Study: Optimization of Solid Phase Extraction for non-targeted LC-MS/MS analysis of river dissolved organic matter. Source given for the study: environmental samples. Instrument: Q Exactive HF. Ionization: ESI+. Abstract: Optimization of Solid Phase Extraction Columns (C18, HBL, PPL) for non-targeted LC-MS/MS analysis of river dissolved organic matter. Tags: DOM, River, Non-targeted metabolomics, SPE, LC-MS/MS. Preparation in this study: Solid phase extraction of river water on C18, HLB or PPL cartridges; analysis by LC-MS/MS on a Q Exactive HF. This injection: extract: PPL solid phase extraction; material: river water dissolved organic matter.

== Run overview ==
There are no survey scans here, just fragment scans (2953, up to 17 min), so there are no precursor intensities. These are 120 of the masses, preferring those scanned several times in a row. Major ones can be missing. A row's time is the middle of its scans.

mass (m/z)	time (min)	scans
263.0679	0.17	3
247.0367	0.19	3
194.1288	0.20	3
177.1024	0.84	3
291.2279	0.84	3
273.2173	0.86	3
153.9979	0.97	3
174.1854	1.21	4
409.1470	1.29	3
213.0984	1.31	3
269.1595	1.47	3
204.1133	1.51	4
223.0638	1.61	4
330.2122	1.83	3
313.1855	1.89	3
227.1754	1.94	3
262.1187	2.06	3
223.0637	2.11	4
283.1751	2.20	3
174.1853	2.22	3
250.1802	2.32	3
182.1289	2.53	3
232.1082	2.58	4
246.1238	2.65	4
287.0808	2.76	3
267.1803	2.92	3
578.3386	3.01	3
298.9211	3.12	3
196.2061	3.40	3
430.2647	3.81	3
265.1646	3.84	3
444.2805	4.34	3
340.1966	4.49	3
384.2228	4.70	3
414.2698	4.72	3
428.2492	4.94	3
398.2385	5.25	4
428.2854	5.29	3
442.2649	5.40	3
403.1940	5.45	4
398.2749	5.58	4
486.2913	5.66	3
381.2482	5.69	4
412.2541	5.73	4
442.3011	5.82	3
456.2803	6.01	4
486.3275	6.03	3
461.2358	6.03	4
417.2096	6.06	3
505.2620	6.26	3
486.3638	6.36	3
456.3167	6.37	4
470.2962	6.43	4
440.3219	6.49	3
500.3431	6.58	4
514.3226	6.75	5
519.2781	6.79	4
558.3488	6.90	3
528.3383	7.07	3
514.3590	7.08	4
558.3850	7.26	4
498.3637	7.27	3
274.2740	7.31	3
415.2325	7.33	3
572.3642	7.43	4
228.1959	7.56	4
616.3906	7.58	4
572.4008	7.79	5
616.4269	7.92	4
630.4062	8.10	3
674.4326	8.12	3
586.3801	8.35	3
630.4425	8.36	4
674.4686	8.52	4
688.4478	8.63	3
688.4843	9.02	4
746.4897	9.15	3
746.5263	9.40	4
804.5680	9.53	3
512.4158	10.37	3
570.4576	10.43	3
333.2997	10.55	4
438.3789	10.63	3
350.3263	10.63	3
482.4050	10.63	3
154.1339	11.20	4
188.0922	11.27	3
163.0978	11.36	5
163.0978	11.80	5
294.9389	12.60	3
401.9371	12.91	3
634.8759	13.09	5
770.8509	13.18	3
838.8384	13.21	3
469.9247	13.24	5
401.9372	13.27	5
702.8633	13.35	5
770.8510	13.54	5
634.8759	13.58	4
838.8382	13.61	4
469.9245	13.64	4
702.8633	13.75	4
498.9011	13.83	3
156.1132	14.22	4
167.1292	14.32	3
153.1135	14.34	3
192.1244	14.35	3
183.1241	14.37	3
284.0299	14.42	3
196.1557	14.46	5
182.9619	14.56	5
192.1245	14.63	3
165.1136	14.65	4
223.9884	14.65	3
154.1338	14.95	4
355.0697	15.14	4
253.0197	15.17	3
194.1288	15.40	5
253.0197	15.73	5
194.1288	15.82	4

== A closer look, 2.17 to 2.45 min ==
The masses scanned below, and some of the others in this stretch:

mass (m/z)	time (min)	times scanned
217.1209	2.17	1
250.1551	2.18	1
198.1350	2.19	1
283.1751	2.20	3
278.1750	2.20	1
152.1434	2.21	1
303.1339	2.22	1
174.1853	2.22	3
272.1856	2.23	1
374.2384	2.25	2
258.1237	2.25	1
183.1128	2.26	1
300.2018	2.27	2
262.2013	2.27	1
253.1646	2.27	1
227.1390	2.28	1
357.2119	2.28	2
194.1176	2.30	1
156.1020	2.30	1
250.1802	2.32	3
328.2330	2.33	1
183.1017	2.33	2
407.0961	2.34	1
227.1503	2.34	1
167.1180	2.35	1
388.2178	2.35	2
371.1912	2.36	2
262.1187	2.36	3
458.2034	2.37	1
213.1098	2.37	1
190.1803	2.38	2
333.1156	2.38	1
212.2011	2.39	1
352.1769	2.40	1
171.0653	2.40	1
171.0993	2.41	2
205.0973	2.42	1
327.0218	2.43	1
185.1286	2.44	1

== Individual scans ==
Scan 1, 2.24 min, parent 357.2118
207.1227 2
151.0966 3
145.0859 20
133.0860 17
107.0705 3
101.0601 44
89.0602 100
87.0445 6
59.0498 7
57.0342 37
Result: Ion C15H33O9+, likely [M+H]+ of C15H32O9; structure open.
Possible structures for C15H32O9 [M+H]+ (probability):
- 1,3-bis[2-[2-(2-hydroxyethoxy)ethoxy]ethoxy]propan-2-ol, OCCOCCOCCOCC(O)COCCOCCOCCO 0.16
- not listed 0.84
Assigned peaks:
- 145.0859 = C7H13O3+
- 133.0860 = C6H13O3+
- 101.0601 = C5H9O2+
- 89.0602 = C4H9O2+
- 87.0445 = C4H7O2+
- 59.0498 = C3H7O+
- 57.0342 = C3H5O+

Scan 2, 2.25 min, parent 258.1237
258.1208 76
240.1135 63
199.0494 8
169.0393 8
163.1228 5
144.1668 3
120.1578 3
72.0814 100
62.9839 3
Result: Mass differences fit H2O to 240.1135. Small ions: 163.1228 C10H15N2+. No formula scored well. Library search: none.

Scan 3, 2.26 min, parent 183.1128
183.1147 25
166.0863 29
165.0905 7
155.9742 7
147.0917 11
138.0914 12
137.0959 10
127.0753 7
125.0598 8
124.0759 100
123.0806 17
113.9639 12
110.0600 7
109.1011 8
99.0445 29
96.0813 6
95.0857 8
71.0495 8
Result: Ion C9H15N2O2+, likely [M+H]+ of C9H14N2O2; structure open.
Assigned peaks:
- 183.1147 = precursor
- 166.0863 = C9H12NO2+
- 147.0917 = C9H11N2+
- 138.0914 = C8H12NO+
- 127.0753 = C7H11O2+
- 125.0598 = C7H9O2+
- 124.0759 = C7H10NO+
- 123.0806 = C8H11O+
- 110.0600 = C6H8NO+
- 109.1011 = C8H13+
- 99.0445 = C5H7O2+
- 96.0813 = C6H10N+
- 95.0857 = C7H11+
- 71.0495 = C4H7O+

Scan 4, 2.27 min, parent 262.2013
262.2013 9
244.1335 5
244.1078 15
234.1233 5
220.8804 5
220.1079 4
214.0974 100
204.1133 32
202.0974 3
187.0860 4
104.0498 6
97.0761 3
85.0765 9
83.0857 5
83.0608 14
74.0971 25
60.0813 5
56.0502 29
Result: Small ions: 85.0765 C4H9N2+, 83.0608 C4H7N2+. No formula scored well. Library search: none.

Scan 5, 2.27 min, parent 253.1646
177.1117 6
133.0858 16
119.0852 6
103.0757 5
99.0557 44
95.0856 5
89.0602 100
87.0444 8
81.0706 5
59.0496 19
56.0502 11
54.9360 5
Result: Ion C11H25O6+, likely [M+H]+ of C11H24O6; structure open.
Possible structures for C11H24O6 [M+H]+ (probability):
- 2,5,8,11,14-Pentaoxahexadecan-16-ol, COCCOCCOCCOCCOCCO 0.06
- OCCCOCCOCCOCCOCCO (in silico) 0.04
- not listed 0.90
Assigned peaks:
- 177.1117 = C8H17O4+
- 133.0858 = C6H13O3+
- 119.0852 = C9H11+
- 103.0757 = C5H11O2+
- 95.0856 = C7H11+
- 89.0602 = C4H9O2+
- 87.0444 = C4H7O2+
- 81.0706 = C6H9+
- 59.0496 = C3H7O+

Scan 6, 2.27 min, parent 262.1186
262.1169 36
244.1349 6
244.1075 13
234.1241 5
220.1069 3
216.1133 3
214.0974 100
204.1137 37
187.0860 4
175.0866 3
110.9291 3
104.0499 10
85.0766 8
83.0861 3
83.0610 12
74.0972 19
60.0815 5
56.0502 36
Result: Ion C13H16N3O3+, likely [M+H]+ of C13H15N3O3; structure open.
Possible structures for C13H15N3O3 [M+H]+ (probability):
- Cc1c(NC(=O)CO)c(=O)n(-c2ccccc2)n1C (in silico) 0.16
- not listed 0.84
Assigned peaks:
- 262.1169 = precursor
- 244.1075 = C13H14N3O2+
- 234.1241 = C12H16N3O2+
- 214.0974 = C12H12N3O+
- 204.1137 = C11H14N3O+
- 104.0499 = C7H6N+
- 85.0766 = C4H9N2+
- 83.0610 = C4H7N2+
- 60.0815 = C3H10N+
- 56.0502 = C3H6N+

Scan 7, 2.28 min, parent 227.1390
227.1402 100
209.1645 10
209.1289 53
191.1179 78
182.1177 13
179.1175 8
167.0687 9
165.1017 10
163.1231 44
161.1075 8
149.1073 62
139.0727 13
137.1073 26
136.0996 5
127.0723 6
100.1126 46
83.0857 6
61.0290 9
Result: Ion C11H19N2O3+, likely [M+H]+ of C11H18N2O3; structure open.
Assigned peaks:
- 227.1402 = precursor
- 209.1289 = C11H17N2O2+
- 191.1179 = C11H15N2O+
- 182.1177 = C10H16NO2+
- 179.1175 = C10H15N2O+
- 165.1017 = C9H13N2O+
- 163.1231 = C10H15N2+
- 161.1075 = C10H13N2+
- 149.1073 = C9H13N2+
- 137.1073 = C8H13N2+
- 100.1126 = C6H14N+
- 83.0857 = C6H11+
- 61.0290 = C2H5O2+

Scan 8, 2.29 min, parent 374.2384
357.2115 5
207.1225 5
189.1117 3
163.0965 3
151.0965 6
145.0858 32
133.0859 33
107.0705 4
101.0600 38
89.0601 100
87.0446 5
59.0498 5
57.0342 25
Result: Elutes with scan 1, and the two masses fit one molecule, C15H32O9, as [M+H]+ there and [M+NH4]+ here. [M+NH4]+ of C15H32O9; a weak lead is 1,3-bis[2-[2-(2-hydroxyethoxy)ethoxy]ethoxy]propan-2-ol, OCCOCCOCCOCC(O)COCCOCCOCCO or something close to it.
Possible structures for C15H32O9 [M+NH4]+ (probability):
- 1,3-bis[2-[2-(2-hydroxyethoxy)ethoxy]ethoxy]propan-2-ol, OCCOCCOCCOCC(O)COCCOCCOCCO 0.32
- OCCOCCOCC(COCCOCCO)OCCOCCO 0.07
- OCCOCCOCCOCCOCCOCCOCC(O)CO 0.04
- not listed 0.57
Assigned peaks:
- 357.2115 = C15H33O9+
- 151.0965 = C6H15O4+
- 145.0858 = C7H13O3+
- 133.0859 = C6H13O3+
- 101.0600 = C5H9O2+
- 89.0601 = C4H9O2+
- 87.0446 = C4H7O2+
- 59.0498 = C3H7O+
- 57.0342 = C3H5O+

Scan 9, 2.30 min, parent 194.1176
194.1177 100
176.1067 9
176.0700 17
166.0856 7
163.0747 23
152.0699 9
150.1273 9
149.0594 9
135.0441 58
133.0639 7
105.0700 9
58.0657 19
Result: Best structure, with high confidence: 3,4-Methylenedioxy-N-methylamphetamine (MDMA), CNC(C)Cc1ccc2c(c1)OCO2 (C11H15NO2, [M+H]+).
Possible structures for C11H15NO2 [M+H]+ (probability):
- 3,4-Methylenedioxy-N-methylamphetamine (MDMA), CNC(C)Cc1ccc2c(c1)OCO2 0.97
- not listed 0.03
Assigned peaks:
- 194.1177 = precursor
- 176.1067 = C11H14NO+
- 166.0856 = C9H12NO2+
- 163.0747 = C10H11O2+
- 152.0699 = C8H10NO2+
- 150.1273 = C10H16N+
- 149.0594 = C9H9O2+
- 135.0441 = C8H7O2+ methylenedioxybenzyl or methoxybenzoyl
- 105.0700 = C8H9+
- 58.0657 = C3H8N+

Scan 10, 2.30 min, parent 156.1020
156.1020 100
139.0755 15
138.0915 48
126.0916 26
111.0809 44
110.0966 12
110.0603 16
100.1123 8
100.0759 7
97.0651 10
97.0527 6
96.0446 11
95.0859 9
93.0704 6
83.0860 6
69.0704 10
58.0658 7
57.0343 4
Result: The ion is C8H14NO2+.
Assigned peaks:
- 156.1020 = precursor
- 139.0755 = C8H11O2+
- 138.0915 = C8H12NO+
- 126.0916 = C7H12NO+
- 111.0809 = C7H11O+
- 110.0966 = C7H12N+
- 110.0603 = C6H8NO+
- 100.1123 = C6H14N+
- 100.0759 = C5H10NO+
- 97.0651 = C6H9O+
- 96.0446 = C5H6NO+
- 95.0859 = C7H11+
- 93.0704 = C7H9+
- 83.0860 = C6H11+
- 69.0704 = C5H9+
- 58.0658 = C3H8N+
- 57.0343 = C3H5O+

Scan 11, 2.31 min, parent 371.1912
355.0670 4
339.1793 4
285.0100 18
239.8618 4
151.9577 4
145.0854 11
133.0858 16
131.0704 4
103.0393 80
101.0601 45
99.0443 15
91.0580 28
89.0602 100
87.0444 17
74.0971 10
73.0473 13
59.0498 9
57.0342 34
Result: Ion C15H31O10+, likely [M+H]+ of C15H30O10; structure open.
Assigned peaks:
- 145.0854 = C7H13O3+
- 133.0858 = C6H13O3+
- 131.0704 = C6H11O3+
- 103.0393 = C4H7O3+
- 101.0601 = C5H9O2+
- 99.0443 = C5H7O2+
- 89.0602 = C4H9O2+
- 87.0444 = C4H7O2+
- 59.0498 = C3H7O+
- 57.0342 = C3H5O+

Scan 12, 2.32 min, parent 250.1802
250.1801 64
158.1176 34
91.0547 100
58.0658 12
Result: Ion C15H24NO2+, likely [M]+ of C15H24NO2; structure open.
Possible structures for C15H24NO2 [M]+ (probability):
- C[N+](C)(CCCCCC(=O)O)Cc1ccccc1 (in silico) 0.23
- not listed 0.77
Assigned peaks:
- 250.1801 = precursor
- 158.1176 = C8H16NO2+
- 91.0547 = C7H7+
- 58.0658 = C3H8N+

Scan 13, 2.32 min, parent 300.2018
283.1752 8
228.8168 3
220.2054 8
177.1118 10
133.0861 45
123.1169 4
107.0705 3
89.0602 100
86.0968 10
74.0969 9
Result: Likely Hexaethylene glycol, OCCOCCOCCOCCOCCOCCO (C12H26O7, [M+NH4]+). Likely class: Organooxygen compounds.
Possible structures for C12H26O7 [M+NH4]+ (probability):
- Hexaethylene glycol, OCCOCCOCCOCCOCCOCCO 0.86
- not listed 0.14
Assigned peaks:
- 283.1752 = C12H27O7+
- 133.0861 = C6H13O3+ from *CCOCCOCCO
- 89.0602 = C4H9O2+ from *CCOCCO

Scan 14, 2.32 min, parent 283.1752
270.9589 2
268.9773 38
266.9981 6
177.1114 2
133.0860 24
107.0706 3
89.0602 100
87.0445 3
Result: Appears at about the same time as scan 13, and the two masses fit one molecule, C12H26O7, as [M+NH4]+ there and [M+H]+ here. Likely Hexaethylene glycol, OCCOCCOCCOCCOCCOCCO (C12H26O7, [M+H]+). Likely class: Organooxygen compounds.
Possible structures for C12H26O7 [M+H]+ (probability):
- Hexaethylene glycol, OCCOCCOCCOCCOCCOCCO 0.87
- not listed 0.13
Assigned peaks:
- 133.0860 = C6H13O3+ from *CCOCCOCCO
- 89.0602 = C4H9O2+ from *CCOCCO

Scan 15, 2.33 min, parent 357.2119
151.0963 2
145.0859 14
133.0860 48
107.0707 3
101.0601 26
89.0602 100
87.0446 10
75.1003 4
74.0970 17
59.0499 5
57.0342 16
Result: Elutes with scan 8, and the two masses fit one molecule, C15H32O9, as [M+NH4]+ there and [M+H]+ here. That would make the ion C15H33O9+.
Possible structures for C15H32O9 [M+H]+ (probability):
- 1,3-bis[2-[2-(2-hydroxyethoxy)ethoxy]ethoxy]propan-2-ol, OCCOCCOCCOCC(O)COCCOCCOCCO 0.16
- not listed 0.84
Assigned peaks:
- 145.0859 = C7H13O3+
- 133.0860 = C6H13O3+
- 101.0601 = C5H9O2+
- 89.0602 = C4H9O2+
- 87.0446 = C4H7O2+
- 59.0499 = C3H7O+
- 57.0342 = C3H5O+

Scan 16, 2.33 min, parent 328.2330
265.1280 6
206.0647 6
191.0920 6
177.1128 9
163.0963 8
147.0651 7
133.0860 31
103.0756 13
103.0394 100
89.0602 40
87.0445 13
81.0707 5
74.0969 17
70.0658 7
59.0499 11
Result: Ion C14H34NO7+, likely [M+NH4]+ of C14H30O7; structure open. Likely class: Organooxygen compounds.
Possible structures for C14H30O7 [M+NH4]+ (probability):
- CCOCCOCCOCCOCCOCCOCCO 0.38
- CCC(O)COCCOCCOCCOCCOCCO 0.04
- not listed 0.58
Assigned peaks:
- 177.1128 = C8H17O4+
- 163.0963 = C7H15O4+
- 147.0651 = C6H11O4+
- 133.0860 = C6H13O3+
- 103.0756 = C5H11O2+
- 103.0394 = C4H7O3+
- 89.0602 = C4H9O2+
- 87.0445 = C4H7O2+
- 81.0707 = C6H9+
- 59.0499 = C3H7O+

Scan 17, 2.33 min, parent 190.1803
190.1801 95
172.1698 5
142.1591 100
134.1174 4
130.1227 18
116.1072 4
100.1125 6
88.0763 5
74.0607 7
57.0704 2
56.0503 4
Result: Ion C10H24NO2+, likely [M+H]+ of C10H23NO2; structure open. Likely class: Organonitrogen compounds.
Possible structures for C10H23NO2 [M+H]+ (probability):
- N-butyl-N-(2-hydroxyethyl)butan-1-amine oxide, CCCC[N+]([O-])(CCO)CCCC (in silico) 0.08
- 2-(dibutylamino)ethane-1,1-diol, CCCCN(CCCC)CC(O)O 0.04
- not listed 0.88
Assigned peaks:
- 190.1801 = precursor
- 172.1698 = C10H22NO+
- 142.1591 = C9H20N+
- 134.1174 = C6H16NO2+
- 130.1227 = C7H16NO+
- 116.1072 = C6H14NO+
- 100.1125 = C6H14N+
- 88.0763 = C4H10NO+
- 74.0607 = C3H8NO+
- 56.0503 = C3H6N+

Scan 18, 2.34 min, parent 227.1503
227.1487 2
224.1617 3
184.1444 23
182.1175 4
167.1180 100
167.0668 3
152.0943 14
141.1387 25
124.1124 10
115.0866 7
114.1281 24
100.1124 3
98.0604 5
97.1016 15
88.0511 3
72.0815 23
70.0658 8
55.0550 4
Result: Ion C10H19N4O2+, likely [M+H]+ of C10H18N4O2; structure open.
Assigned peaks:
- 227.1487 = precursor
- 184.1444 = C9H18N3O+
- 167.1180 = C9H15N2O+
- 152.0943 = C8H12N2O+•
- 141.1387 = C8H17N2+
- 124.1124 = C8H14N+
- 115.0866 = C5H11N2O+
- 114.1281 = C7H16N+
- 98.0604 = C5H8NO+
- 97.1016 = C7H13+
- 72.0815 = C4H10N+
- 70.0658 = C4H8N+
- 55.0550 = C4H7+

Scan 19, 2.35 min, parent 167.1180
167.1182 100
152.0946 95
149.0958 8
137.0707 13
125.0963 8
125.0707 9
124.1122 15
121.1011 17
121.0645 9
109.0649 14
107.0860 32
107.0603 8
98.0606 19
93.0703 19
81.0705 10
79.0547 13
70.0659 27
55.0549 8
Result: Ion C9H15N2O+, likely [M+H]+ of C9H14N2O; structure open.
Assigned peaks:
- 167.1182 = precursor
- 152.0946 = C8H12N2O+•
- 137.0707 = C7H9N2O+
- 125.0963 = C8H13O+
- 125.0707 = C6H9N2O+
- 124.1122 = C8H14N+
- 121.0645 = C8H9O+
- 109.0649 = C7H9O+
- 107.0860 = C8H11+
- 107.0603 = C6H7N2+
- 98.0606 = C5H8NO+
- 93.0703 = C7H9+
- 81.0705 = C6H9+
- 79.0547 = C6H7+
- 70.0659 = C4H8N+
- 55.0549 = C4H7+

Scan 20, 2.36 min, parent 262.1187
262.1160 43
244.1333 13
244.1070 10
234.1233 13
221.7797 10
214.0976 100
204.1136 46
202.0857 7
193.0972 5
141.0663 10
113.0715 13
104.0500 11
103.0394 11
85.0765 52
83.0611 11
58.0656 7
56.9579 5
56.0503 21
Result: Ion C13H16N3O3+, likely [M+H]+ of C13H15N3O3; structure open.
Possible structures for C13H15N3O3 [M+H]+ (probability):
- Cc1c(NC(=O)CO)c(=O)n(-c2ccccc2)n1C (in silico) 0.16
- not listed 0.84
Assigned peaks:
- 262.1160 = precursor
- 234.1233 = C12H16N3O2+
- 214.0976 = C12H12N3O+
- 204.1136 = C11H14N3O+
- 202.0857 = C12H12NO2+
- 193.0972 = C10H13N2O2+
- 141.0663 = C6H9N2O2+
- 113.0715 = C5H9N2O+
- 104.0500 = C7H6N+
- 103.0394 = C4H7O3+
- 85.0765 = C4H9N2+
- 83.0611 = C4H7N2+
- 58.0656 = C3H8N+
- 56.0503 = C3H6N+

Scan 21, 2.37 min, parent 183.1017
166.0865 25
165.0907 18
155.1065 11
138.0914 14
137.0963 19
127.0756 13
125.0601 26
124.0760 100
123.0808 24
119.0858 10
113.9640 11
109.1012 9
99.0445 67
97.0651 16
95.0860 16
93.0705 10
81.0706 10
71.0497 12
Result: The ion is C10H15O3+.
Assigned peaks:
- 165.0907 = C10H13O2+
- 155.1065 = C9H15O2+
- 137.0963 = C9H13O+
- 127.0756 = C7H11O2+
- 125.0601 = C7H9O2+
- 123.0808 = C8H11O+
- 119.0858 = C9H11+
- 109.1012 = C8H13+
- 99.0445 = C5H7O2+
- 97.0651 = C6H9O+
- 95.0860 = C7H11+
- 93.0705 = C7H9+
- 81.0706 = C6H9+
- 71.0497 = C4H7O+

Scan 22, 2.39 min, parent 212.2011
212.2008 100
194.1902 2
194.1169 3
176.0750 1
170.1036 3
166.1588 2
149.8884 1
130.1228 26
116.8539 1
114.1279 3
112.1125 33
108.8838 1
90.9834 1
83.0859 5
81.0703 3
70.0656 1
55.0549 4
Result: The ion is C13H26NO+.
Assigned peaks:
- 212.2008 = precursor
- 194.1902 = C13H24N+
- 166.1588 = C11H20N+
- 130.1228 = C7H16NO+
- 114.1279 = C7H16N+
- 112.1125 = C7H14N+
- 83.0859 = C6H11+
- 81.0703 = C6H9+
- 70.0656 = C4H8N+
- 55.0549 = C4H7+

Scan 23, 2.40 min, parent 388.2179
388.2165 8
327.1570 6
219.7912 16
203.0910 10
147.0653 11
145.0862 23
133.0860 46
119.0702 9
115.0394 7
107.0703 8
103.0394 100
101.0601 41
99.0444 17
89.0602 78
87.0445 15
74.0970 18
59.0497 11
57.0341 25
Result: Appears at about the same time as scan 11, and the two masses fit one molecule, C15H30O10, as [M+H]+ there and [M+NH4]+ here. From this scan alone: Probably not a sample metabolite as such: magnesium adduct ion, MgC17H34NO7+.

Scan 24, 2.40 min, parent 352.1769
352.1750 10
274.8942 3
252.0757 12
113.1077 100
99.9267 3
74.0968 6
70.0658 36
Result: Likely pirenzepine, CN1CCN(CC(=O)N2c3ccccc3C(O)=Nc3cccnc32)CC1 (C19H21N5O2, [M+H]+).
Possible structures for C19H21N5O2 [M+H]+ (probability):
- pirenzepine, CN1CCN(CC(=O)N2c3ccccc3C(O)=Nc3cccnc32)CC1 0.86
- CN1CCN(CC(=O)N2C=CC=C3NC(=O)c4ccccc4N=C32)CC1 0.04
- not listed 0.10
Assigned peaks:
- 352.1750 = precursor
- 113.1077 = C6H13N2+ from *CN1CCN(C)CC1
- 74.0968 = C4H12N+
- 70.0658 = C4H8N+

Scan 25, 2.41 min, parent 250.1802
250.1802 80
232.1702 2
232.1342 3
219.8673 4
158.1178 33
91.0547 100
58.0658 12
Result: Ion C15H24NO2+, likely [M]+ of C15H24NO2; structure open.
Possible structures for C15H24NO2 [M]+ (probability):
- C[N+](C)(CCCCCC(=O)O)Cc1ccccc1 (in silico) 0.23
- not listed 0.77
Assigned peaks:
- 250.1802 = precursor
- 158.1178 = C8H16NO2+
- 91.0547 = C7H7+
- 58.0658 = C3H8N+

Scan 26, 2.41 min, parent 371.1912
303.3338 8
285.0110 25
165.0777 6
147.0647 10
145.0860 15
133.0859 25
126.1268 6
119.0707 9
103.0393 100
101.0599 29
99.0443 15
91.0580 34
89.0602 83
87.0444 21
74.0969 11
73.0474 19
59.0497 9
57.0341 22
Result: Ion C15H31O10+, likely [M+H]+ of C15H30O10; structure open.
Assigned peaks:
- 147.0647 = C6H11O4+
- 145.0860 = C7H13O3+
- 133.0859 = C6H13O3+
- 119.0707 = C5H11O3+
- 103.0393 = C4H7O3+
- 101.0599 = C5H9O2+
- 99.0443 = C5H7O2+
- 89.0602 = C4H9O2+
- 87.0444 = C4H7O2+
- 59.0497 = C3H7O+
- 57.0341 = C3H5O+

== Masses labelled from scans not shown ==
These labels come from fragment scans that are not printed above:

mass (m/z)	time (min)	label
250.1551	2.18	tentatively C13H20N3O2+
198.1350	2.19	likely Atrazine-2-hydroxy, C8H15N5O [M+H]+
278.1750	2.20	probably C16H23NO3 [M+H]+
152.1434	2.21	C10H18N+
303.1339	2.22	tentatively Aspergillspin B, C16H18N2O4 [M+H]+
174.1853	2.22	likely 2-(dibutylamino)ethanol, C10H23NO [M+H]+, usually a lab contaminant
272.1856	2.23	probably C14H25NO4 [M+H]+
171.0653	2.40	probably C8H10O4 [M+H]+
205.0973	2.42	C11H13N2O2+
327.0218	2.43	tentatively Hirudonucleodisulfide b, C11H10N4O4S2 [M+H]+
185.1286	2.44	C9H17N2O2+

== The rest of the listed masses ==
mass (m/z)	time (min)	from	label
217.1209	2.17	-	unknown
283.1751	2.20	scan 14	likely Hexaethylene glycol, C12H26O7 [M+H]+, usually a lab contaminant
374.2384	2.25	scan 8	tentatively 1,3-bis[2-[2-(2-hydroxyethoxy)ethoxy]ethoxy]propan-2-ol or an isomer, C15H32O9 [M+NH4]+, usually a lab contaminant
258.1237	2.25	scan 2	unknown
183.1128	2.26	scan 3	probably C9H14N2O2 [M+H]+
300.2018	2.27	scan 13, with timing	probably [M+NH4]+ of the molecule that gives 283.1751 (likely Hexaethylene glycol), usually a lab contaminant
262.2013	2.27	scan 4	unknown
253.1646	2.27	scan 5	probably C11H24O6 [M+H]+
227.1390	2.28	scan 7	probably C11H18N2O3 [M+H]+
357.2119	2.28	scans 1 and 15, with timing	probably [M+H]+ of the molecule that gives 374.2384 (C15H32O9), usually a lab contaminant
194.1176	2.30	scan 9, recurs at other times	3,4-Methylenedioxy-N-methylamphetamine (MDMA), C11H15NO2 [M+H]+ (perhaps background, or a peak's tail)
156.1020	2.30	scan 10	C8H14NO2+
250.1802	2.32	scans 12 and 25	probably C15H24NO2 [M]+
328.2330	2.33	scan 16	probably C14H30O7 [M+NH4]+
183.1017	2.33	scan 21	C10H15O3+
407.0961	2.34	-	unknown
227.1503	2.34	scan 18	probably C10H18N4O2 [M+H]+
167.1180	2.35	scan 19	probably C9H14N2O [M+H]+
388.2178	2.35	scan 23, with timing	probably [M+NH4]+ of the molecule that gives 371.1912 (C15H30O10)
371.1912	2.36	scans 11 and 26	probably C15H30O10 [M+H]+
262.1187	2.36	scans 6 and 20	probably C13H15N3O3 [M+H]+
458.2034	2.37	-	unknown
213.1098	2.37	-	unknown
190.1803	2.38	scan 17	probably C10H23NO2 [M+H]+
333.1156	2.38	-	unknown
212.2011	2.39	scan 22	C13H26NO+
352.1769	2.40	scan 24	likely pirenzepine, C19H21N5O2 [M+H]+
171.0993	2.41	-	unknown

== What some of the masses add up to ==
- At 2.20 min, 2 masses probably come from one molecule, likely Hexaethylene glycol (C12H26O7), usually a lab contaminant: 283.1751 [M+H]+ and 300.2018 [M+NH4]+.
- At 2.25 min, 2 masses probably come from one molecule, tentatively 1,3-bis[2-[2-(2-hydroxyethoxy)ethoxy]ethoxy]propan-2-ol or an isomer (C15H32O9), usually a lab contaminant: 374.2384 [M+NH4]+ and 357.2119 [M+H]+.
- At 2.36 min, 2 masses probably come from one molecule, C15H30O10: 371.1912 [M+H]+ and 388.2178 [M+NH4]+.